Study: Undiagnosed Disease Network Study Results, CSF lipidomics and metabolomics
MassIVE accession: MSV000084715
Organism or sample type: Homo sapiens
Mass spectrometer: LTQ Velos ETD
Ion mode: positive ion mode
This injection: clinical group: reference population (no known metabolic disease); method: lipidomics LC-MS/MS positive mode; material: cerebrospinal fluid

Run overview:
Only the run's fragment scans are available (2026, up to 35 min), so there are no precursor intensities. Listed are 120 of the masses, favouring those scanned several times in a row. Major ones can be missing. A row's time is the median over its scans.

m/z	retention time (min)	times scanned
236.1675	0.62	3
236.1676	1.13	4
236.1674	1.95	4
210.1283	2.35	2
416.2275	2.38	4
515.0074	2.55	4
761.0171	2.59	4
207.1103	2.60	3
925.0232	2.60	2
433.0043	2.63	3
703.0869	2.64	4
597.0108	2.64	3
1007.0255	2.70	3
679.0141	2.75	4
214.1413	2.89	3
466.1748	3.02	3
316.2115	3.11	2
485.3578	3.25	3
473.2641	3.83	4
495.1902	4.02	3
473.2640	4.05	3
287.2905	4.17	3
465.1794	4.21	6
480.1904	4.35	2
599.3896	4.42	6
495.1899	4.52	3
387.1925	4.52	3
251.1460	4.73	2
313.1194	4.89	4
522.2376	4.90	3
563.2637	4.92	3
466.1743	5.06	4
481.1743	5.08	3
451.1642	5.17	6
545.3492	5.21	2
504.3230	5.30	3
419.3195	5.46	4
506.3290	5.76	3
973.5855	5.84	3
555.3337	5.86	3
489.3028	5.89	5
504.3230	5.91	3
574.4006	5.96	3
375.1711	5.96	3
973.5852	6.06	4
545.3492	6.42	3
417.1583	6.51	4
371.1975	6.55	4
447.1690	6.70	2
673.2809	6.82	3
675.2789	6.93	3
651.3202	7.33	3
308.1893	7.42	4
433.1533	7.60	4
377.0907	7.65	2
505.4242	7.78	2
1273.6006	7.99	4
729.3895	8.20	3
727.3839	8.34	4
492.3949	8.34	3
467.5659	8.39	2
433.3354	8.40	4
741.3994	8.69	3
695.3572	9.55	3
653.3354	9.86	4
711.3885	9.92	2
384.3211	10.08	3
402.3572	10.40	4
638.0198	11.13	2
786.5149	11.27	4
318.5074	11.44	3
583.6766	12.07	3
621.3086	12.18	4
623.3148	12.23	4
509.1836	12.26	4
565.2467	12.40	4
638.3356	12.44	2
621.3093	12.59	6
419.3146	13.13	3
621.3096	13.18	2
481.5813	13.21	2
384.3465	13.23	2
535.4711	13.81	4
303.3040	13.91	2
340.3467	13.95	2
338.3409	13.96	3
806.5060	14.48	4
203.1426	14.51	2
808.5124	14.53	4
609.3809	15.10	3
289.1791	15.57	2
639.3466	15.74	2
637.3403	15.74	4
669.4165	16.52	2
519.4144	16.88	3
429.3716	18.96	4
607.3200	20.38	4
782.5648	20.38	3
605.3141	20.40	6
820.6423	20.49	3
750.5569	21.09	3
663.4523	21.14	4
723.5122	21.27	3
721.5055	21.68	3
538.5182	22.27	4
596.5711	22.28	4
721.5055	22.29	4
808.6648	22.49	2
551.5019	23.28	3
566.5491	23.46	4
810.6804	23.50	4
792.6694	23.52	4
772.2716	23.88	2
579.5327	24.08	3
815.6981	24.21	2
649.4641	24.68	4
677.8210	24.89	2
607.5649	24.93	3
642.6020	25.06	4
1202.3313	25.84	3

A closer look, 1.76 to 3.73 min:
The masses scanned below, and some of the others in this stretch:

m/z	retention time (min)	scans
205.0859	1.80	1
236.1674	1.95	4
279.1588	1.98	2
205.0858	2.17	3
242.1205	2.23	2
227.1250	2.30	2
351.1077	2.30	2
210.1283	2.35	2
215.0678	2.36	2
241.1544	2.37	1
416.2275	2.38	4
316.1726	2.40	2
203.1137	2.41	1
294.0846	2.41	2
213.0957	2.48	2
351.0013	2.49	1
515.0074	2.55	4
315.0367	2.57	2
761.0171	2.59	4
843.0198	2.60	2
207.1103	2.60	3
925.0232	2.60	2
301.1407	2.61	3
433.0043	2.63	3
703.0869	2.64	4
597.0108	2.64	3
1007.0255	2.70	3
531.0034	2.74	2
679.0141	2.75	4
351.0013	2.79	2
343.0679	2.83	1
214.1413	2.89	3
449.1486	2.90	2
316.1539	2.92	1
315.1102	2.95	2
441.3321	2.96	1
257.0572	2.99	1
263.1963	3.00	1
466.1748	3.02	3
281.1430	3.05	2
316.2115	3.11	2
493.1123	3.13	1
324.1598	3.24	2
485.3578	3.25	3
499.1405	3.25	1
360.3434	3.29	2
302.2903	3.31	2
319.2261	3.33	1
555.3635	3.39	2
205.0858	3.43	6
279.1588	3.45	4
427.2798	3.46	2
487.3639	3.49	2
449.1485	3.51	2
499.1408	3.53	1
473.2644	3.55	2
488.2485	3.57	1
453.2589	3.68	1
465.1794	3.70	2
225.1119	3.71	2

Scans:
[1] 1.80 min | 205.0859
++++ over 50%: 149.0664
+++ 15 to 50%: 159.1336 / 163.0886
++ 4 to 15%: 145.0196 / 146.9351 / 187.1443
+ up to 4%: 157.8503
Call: Ion formula probably C12H13O3+. This scan alone may not settle the call. Much of the strong signal is not assigned to this ion.

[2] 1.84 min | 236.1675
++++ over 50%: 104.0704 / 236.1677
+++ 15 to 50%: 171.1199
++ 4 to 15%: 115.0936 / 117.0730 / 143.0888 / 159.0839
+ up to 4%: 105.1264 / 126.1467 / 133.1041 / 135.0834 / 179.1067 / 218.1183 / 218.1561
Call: Tentative formulas, best first: C11H26NO2S+ 0.79. Top candidate: [M+H]+ of C11H25NO2S. Under C11H26NO2S+: fragment formulas: 171.1199 C10H19S+, 159.0839 C8H15OS+, 143.0888 C8H15S+, 117.0730 C6H13S+, 104.0704 C4H10NO2+. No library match.

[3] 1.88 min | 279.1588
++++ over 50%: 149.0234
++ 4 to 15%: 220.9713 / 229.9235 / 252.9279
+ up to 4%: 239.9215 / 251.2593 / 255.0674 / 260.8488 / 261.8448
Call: Ion C16H23O4+, likely [M+H]+ of C16H22O4; structure open. Confidence 0.91.
Peaks: 149.0234 C8H5O3+

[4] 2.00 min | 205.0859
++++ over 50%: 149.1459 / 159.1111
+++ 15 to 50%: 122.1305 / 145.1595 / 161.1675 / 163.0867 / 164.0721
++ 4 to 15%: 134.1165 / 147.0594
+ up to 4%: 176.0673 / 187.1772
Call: Ion formula probably C12H13O3+. This scan alone may not settle the call. Much of the strong signal is not assigned to this ion.

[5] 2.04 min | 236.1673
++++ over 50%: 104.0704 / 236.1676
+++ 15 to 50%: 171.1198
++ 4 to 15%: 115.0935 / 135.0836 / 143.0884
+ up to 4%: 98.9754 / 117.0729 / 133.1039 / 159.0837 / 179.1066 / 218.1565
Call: Tentative formulas, best first: C11H26NO2S+ 0.76. Top candidate: [M+H]+ of C11H25NO2S. Under C11H26NO2S+: fragment formulas: 171.1198 C10H19S+, 143.0884 C8H15S+, 135.0836 C6H15OS+, 104.0704 C4H10NO2+. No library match.

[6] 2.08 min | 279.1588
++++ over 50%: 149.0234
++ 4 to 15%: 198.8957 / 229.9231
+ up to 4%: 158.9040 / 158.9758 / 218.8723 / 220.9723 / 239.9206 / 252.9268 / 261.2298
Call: Ion C16H23O4+, likely [M+H]+ of C16H22O4; structure open. Confidence 0.85. Class: Benzene and substituted derivatives. This scan alone may not settle the call.
Peaks: 149.0234 C8H5O3+
Ranked candidates for C16H22O4 [M+H]+: Dibutyl phthalate, CCCCOC(=O)c1ccccc1C(=O)OCCCC (0.17) | Diisobutyl phthalate, CC(C)COC(=O)c1ccccc1C(=O)OCC(C)C (0.05) | Octyl hydrogen phthalate, CCCCCCCCOC(=O)c1ccccc1C(=O)O (0.05) | other (0.73)

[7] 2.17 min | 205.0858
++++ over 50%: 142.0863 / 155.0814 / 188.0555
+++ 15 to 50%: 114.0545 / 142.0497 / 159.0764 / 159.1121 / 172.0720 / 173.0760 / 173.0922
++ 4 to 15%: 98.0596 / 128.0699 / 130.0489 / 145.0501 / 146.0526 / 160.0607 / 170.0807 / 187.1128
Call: Ion formula probably C12H13O3+. This scan alone may not settle the call.

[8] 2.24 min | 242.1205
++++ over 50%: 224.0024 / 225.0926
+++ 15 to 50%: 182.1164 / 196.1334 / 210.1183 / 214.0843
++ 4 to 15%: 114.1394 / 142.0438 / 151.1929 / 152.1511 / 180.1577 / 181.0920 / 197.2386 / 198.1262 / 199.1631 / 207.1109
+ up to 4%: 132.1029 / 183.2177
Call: Ion formula probably C12H20NO2S+. This scan alone may not settle the call.

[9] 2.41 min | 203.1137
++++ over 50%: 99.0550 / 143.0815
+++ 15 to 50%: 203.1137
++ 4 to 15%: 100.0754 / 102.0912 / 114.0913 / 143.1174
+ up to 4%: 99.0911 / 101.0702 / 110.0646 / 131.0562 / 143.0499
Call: The ion is C7H15N4O3+. Confidence 0.98.
Peaks: 99.0550 C4H7N2O+ | 100.0754 C5H10NO+ | 102.0912 C5H12NO+ | 114.0913 C6H12NO+ | 143.0815 C6H11N2O2+ | 203.1137 C7H15N4O3+ precursor

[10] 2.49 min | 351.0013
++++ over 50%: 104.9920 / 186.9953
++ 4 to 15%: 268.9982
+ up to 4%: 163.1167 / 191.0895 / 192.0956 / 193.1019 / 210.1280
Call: Probably not a sample metabolite as such: salt cluster ion, C8H12O8Na5+. Confidence 0.97.

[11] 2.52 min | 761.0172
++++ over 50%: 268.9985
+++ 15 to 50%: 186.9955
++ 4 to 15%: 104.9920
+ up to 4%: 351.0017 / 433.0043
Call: Probably not a sample metabolite as such: salt cluster ion, C18H27O18Na10+. Confidence 0.85.

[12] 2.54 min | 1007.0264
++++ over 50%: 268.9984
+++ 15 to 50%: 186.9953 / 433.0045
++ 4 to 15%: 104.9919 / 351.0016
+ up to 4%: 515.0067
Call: Probably not a sample metabolite as such: salt cluster ion, C24H36O24Na13+. Confidence 0.54.

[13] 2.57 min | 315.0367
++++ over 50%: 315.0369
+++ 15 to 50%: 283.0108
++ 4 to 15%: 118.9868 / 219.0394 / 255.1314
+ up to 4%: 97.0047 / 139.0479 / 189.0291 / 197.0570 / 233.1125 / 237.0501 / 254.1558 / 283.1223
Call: Ion C7H18NaO8P2+, likely [M+Na]+ of C7H18O8P2; structure open. Confidence 0.82.
Peaks: 118.9868 CH5NaO3P+ | 189.0291 C5H11NaO4P+ | 197.0570 C6H14O5P+ | 219.0394 C6H13NaO5P+ | 283.0108 C6H14NaO7P2+ | 315.0369 C7H18NaO8P2+ precursor
Ranked candidates for C7H18O8P2 [M+Na]+: CP(=O)(O)OCC(CO)(CO)COP(C)(=O)O (0.36) | COP(O)OCC(CO)(CO)COP(O)OC (in silico) (0.03) | other (0.61)

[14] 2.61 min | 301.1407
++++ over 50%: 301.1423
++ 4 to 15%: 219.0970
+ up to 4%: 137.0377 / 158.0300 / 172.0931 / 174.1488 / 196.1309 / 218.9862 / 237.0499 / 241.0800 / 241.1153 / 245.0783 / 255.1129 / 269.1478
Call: The ion is C16H22NaO4+. This scan alone may not settle the call.

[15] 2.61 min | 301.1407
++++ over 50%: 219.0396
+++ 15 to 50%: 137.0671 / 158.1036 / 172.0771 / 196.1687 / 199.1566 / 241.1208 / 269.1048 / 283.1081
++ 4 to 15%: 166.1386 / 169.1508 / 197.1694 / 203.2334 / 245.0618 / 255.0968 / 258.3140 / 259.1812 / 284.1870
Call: Ion formula probably C16H22NaO4+. This scan alone may not settle the call.

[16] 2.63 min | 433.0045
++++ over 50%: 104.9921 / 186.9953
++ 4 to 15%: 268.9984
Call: Probably not a sample metabolite as such: salt cluster ion, C10H15O10Na6+. Confidence 0.87.

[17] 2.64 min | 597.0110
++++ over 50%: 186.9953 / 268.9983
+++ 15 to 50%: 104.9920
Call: Probably not a sample metabolite as such: salt cluster ion, C14H21O14Na8+. Confidence 0.94.

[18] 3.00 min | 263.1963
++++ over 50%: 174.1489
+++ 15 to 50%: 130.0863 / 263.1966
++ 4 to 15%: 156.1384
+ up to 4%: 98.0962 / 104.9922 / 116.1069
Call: Ion C12H27N2O4+, likely [M+H]+ of C12H26N2O4; structure open. Confidence 0.98.
Peaks: 130.0863 C6H12NO2+ | 156.1384 C9H18NO+ | 174.1489 C9H20NO2+ | 263.1966 C12H27N2O4+ precursor

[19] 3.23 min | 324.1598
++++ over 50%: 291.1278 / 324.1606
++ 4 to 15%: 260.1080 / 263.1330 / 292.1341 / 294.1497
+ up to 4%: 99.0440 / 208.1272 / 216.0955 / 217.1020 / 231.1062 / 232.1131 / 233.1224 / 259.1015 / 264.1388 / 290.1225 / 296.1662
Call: Formula only (level 4): C20H21NO3, [M+H]+.
Peaks: 232.1131 C17H14N+ | 260.1080 C18H14NO+ | 294.1497 C19H20NO2+ | 324.1606 C20H22NO3+ precursor

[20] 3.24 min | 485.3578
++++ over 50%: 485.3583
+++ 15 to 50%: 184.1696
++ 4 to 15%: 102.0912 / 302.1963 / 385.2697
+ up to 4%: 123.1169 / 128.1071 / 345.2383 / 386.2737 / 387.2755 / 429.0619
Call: Ion C26H49N2O6+, likely [M+H]+ of C26H48N2O6; structure open. Confidence 0.99. Class: Piperidines.
Peaks: 102.0912 C5H12NO+ | 123.1169 C9H15+ | 184.1696 C11H22NO+ | 302.1963 C15H28NO5+ | 385.2697 C20H37N2O5+ | 485.3583 C26H49N2O6+ precursor
Ranked candidates for C26H48N2O6 [M+H]+: CC1(C)CC(OC(=O)CCC(=O)OC2CC(C)(C)N(CCO)C(C)(C)C2)CC(C)(C)N1CCO (0.49) | CCON1C(C)(C)CC(OC(=O)CCC(=O)OC2CC(C)(C)N(OCC)C(C)(C)C2)CC1(C)C (0.05) | other (0.46)

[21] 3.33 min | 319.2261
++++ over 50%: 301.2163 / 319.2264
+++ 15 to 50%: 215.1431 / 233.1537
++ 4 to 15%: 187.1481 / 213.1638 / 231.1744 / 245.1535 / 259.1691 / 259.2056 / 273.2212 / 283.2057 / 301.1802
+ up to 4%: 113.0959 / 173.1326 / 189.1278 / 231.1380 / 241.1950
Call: The ion is C20H31O3+. Confidence 1.00.
Peaks: 113.0959 C7H13O+ | 173.1326 C13H17+ | 187.1481 C14H19+ | 189.1278 C13H17O+ | 213.1638 C16H21+ | 215.1431 C15H19O+ | 231.1380 C15H19O2+ | 231.1744 C16H23O+ | 233.1537 C15H21O2+ | 241.1950 C18H25+ | 245.1535 C16H21O2+ | 259.1691 C17H23O2+ | 259.2056 C18H27O+ | 273.2212 C19H29O+ | 283.2057 C20H27O+ | 301.2163 C20H29O2+ | 319.2264 C20H31O3+ precursor

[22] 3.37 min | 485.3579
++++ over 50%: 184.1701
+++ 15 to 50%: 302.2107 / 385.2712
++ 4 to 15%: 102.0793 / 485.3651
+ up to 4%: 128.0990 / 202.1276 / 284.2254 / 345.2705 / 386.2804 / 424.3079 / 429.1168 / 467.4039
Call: Ion formula probably C26H49N2O6+. This scan alone may not settle the call. Confidence 0.71.
Peaks: 184.1701 C11H22NO+

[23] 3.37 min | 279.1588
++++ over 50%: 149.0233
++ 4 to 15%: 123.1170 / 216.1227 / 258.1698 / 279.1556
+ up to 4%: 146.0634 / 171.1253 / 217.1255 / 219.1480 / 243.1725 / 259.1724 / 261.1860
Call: Ion C16H23O4+, likely [M+H]+ of C16H22O4; structure open. Confidence 0.93. Class: Benzene and substituted derivatives. This scan alone may not settle the call.
Peaks: 123.1170 C9H15+ | 149.0233 C8H5O3+

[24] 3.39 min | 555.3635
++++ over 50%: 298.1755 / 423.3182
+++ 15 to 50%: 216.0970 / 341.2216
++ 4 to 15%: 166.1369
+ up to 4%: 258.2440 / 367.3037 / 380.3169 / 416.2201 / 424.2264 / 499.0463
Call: Ion C29H51N2O8+, likely [M+H]+ of C29H50N2O8; structure open. This scan alone may not settle the call. Confidence 0.77.

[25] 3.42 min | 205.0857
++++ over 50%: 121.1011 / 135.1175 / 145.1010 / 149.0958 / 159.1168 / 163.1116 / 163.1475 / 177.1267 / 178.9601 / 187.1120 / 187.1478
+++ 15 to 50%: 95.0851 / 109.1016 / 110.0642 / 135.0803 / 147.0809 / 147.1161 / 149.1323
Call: Ion formula probably C12H13O3+. This scan alone may not settle the call.

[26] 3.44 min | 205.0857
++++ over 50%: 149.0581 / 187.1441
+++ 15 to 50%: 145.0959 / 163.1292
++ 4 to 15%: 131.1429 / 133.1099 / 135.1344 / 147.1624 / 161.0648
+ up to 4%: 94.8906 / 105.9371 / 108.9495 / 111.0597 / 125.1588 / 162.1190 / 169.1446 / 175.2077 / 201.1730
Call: Ion formula probably C12H13O3+. This scan alone may not settle the call. Much of the strong signal is not assigned to this ion.

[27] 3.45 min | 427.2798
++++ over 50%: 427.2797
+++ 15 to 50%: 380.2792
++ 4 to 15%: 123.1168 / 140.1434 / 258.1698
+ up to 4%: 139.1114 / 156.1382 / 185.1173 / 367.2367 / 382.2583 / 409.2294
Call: Fragments with one fitting formula: 140.1434 C9H18N+. Tentative formulas, best first: C22H39N2O6+ 0.18. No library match.

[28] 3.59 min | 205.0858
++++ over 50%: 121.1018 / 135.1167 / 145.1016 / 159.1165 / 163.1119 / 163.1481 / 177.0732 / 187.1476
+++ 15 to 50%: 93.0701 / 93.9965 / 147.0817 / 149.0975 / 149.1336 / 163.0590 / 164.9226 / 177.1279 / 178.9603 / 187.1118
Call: Ion formula probably C12H13O3+. This scan alone may not settle the call.

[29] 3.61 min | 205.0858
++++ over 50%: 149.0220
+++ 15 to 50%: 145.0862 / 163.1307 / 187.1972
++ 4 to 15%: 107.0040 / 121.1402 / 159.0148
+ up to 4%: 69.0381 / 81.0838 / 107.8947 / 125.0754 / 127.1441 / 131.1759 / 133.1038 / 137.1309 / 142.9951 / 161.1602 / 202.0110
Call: Ion formula probably C12H13O3+. Confidence 0.76.
Peaks: 149.0220 C8H5O3+

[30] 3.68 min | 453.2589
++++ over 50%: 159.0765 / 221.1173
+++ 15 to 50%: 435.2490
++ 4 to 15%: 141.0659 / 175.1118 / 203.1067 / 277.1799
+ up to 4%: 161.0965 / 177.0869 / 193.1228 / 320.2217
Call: Precursor loses H2O to 435.2490. Tentative formulas, best first: C23H37N2O7+ 0.60. Top candidate: [M+H]+ of C23H36N2O7. Under C23H37N2O7+: assigned ions: 435.2490 C23H35N2O6+, 277.1799 C17H25O3+, 221.1173 C13H17O3+, 203.1067 C13H15O2+, 175.1118 C12H15O+, 159.0765 C6H11N2O3+, 141.0659 C6H9N2O2+. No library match.

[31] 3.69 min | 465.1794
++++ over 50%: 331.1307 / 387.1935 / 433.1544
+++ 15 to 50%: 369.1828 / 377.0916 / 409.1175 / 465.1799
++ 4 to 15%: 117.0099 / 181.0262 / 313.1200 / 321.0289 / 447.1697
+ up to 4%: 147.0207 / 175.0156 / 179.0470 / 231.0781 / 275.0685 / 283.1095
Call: Precursor loses CH4O to 433.1544, C4H8 to 409.1175. Tentative formulas, best first: C21H29N4O6S+ 0.16; C24H25N4O6+ 0.10. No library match.

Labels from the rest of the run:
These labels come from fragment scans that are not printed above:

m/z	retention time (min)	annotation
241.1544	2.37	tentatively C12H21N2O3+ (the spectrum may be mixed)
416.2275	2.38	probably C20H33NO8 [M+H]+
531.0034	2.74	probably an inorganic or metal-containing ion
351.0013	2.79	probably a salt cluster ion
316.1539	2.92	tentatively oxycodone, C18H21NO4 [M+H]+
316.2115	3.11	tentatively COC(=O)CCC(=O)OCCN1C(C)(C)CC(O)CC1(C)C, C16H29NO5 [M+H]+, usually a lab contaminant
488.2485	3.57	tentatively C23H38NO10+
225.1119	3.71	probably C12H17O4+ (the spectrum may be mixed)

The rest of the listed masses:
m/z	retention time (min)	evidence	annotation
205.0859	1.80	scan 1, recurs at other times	tentatively C12H13O3+ (the spectrum may be mixed) (perhaps background, or a peak's tail)
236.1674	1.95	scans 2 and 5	no label
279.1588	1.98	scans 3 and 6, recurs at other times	probably C16H22O4 [M+H]+ (perhaps background, or a peak's tail)
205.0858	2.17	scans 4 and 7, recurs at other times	tentatively C12H13O3+ (the spectrum may be mixed) (perhaps background, or a peak's tail)
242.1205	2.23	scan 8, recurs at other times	tentatively C12H20NO2S+ (perhaps background, or a peak's tail)
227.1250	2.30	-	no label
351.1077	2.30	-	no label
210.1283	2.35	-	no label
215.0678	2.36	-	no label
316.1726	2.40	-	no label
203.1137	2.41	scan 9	C7H15N4O3+
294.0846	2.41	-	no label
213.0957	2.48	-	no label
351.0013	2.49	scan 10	probably a salt cluster ion
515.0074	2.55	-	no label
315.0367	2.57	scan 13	probably C7H18O8P2 [M+Na]+
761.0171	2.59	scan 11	probably a salt cluster ion
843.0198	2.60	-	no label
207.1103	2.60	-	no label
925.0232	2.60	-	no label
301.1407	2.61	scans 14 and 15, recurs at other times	probably C16H22NaO4+ (perhaps background, or a peak's tail)
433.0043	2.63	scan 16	probably a salt cluster ion
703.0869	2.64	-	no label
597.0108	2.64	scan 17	probably a salt cluster ion
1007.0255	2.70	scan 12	probably a salt cluster ion
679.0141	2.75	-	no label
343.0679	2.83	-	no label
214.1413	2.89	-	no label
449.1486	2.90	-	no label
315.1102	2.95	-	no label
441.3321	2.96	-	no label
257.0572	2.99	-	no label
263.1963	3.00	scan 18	probably C12H26N2O4 [M+H]+
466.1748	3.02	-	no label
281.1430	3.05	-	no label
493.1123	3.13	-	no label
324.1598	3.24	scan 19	probably C20H21NO3 [M+H]+
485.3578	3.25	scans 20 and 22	probably C26H48N2O6 [M+H]+
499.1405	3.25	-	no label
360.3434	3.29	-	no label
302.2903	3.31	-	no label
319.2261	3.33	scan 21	C20H31O3+
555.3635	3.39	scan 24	probably C29H50N2O8 [M+H]+
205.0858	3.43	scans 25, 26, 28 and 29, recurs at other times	tentatively C12H13O3+ (perhaps background, or a peak's tail)
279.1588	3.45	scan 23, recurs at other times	probably C16H22O4 [M+H]+ (perhaps background, or a peak's tail)
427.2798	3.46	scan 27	no label
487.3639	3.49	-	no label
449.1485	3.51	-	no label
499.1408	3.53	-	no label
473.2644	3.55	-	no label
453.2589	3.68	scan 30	no label
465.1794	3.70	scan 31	no label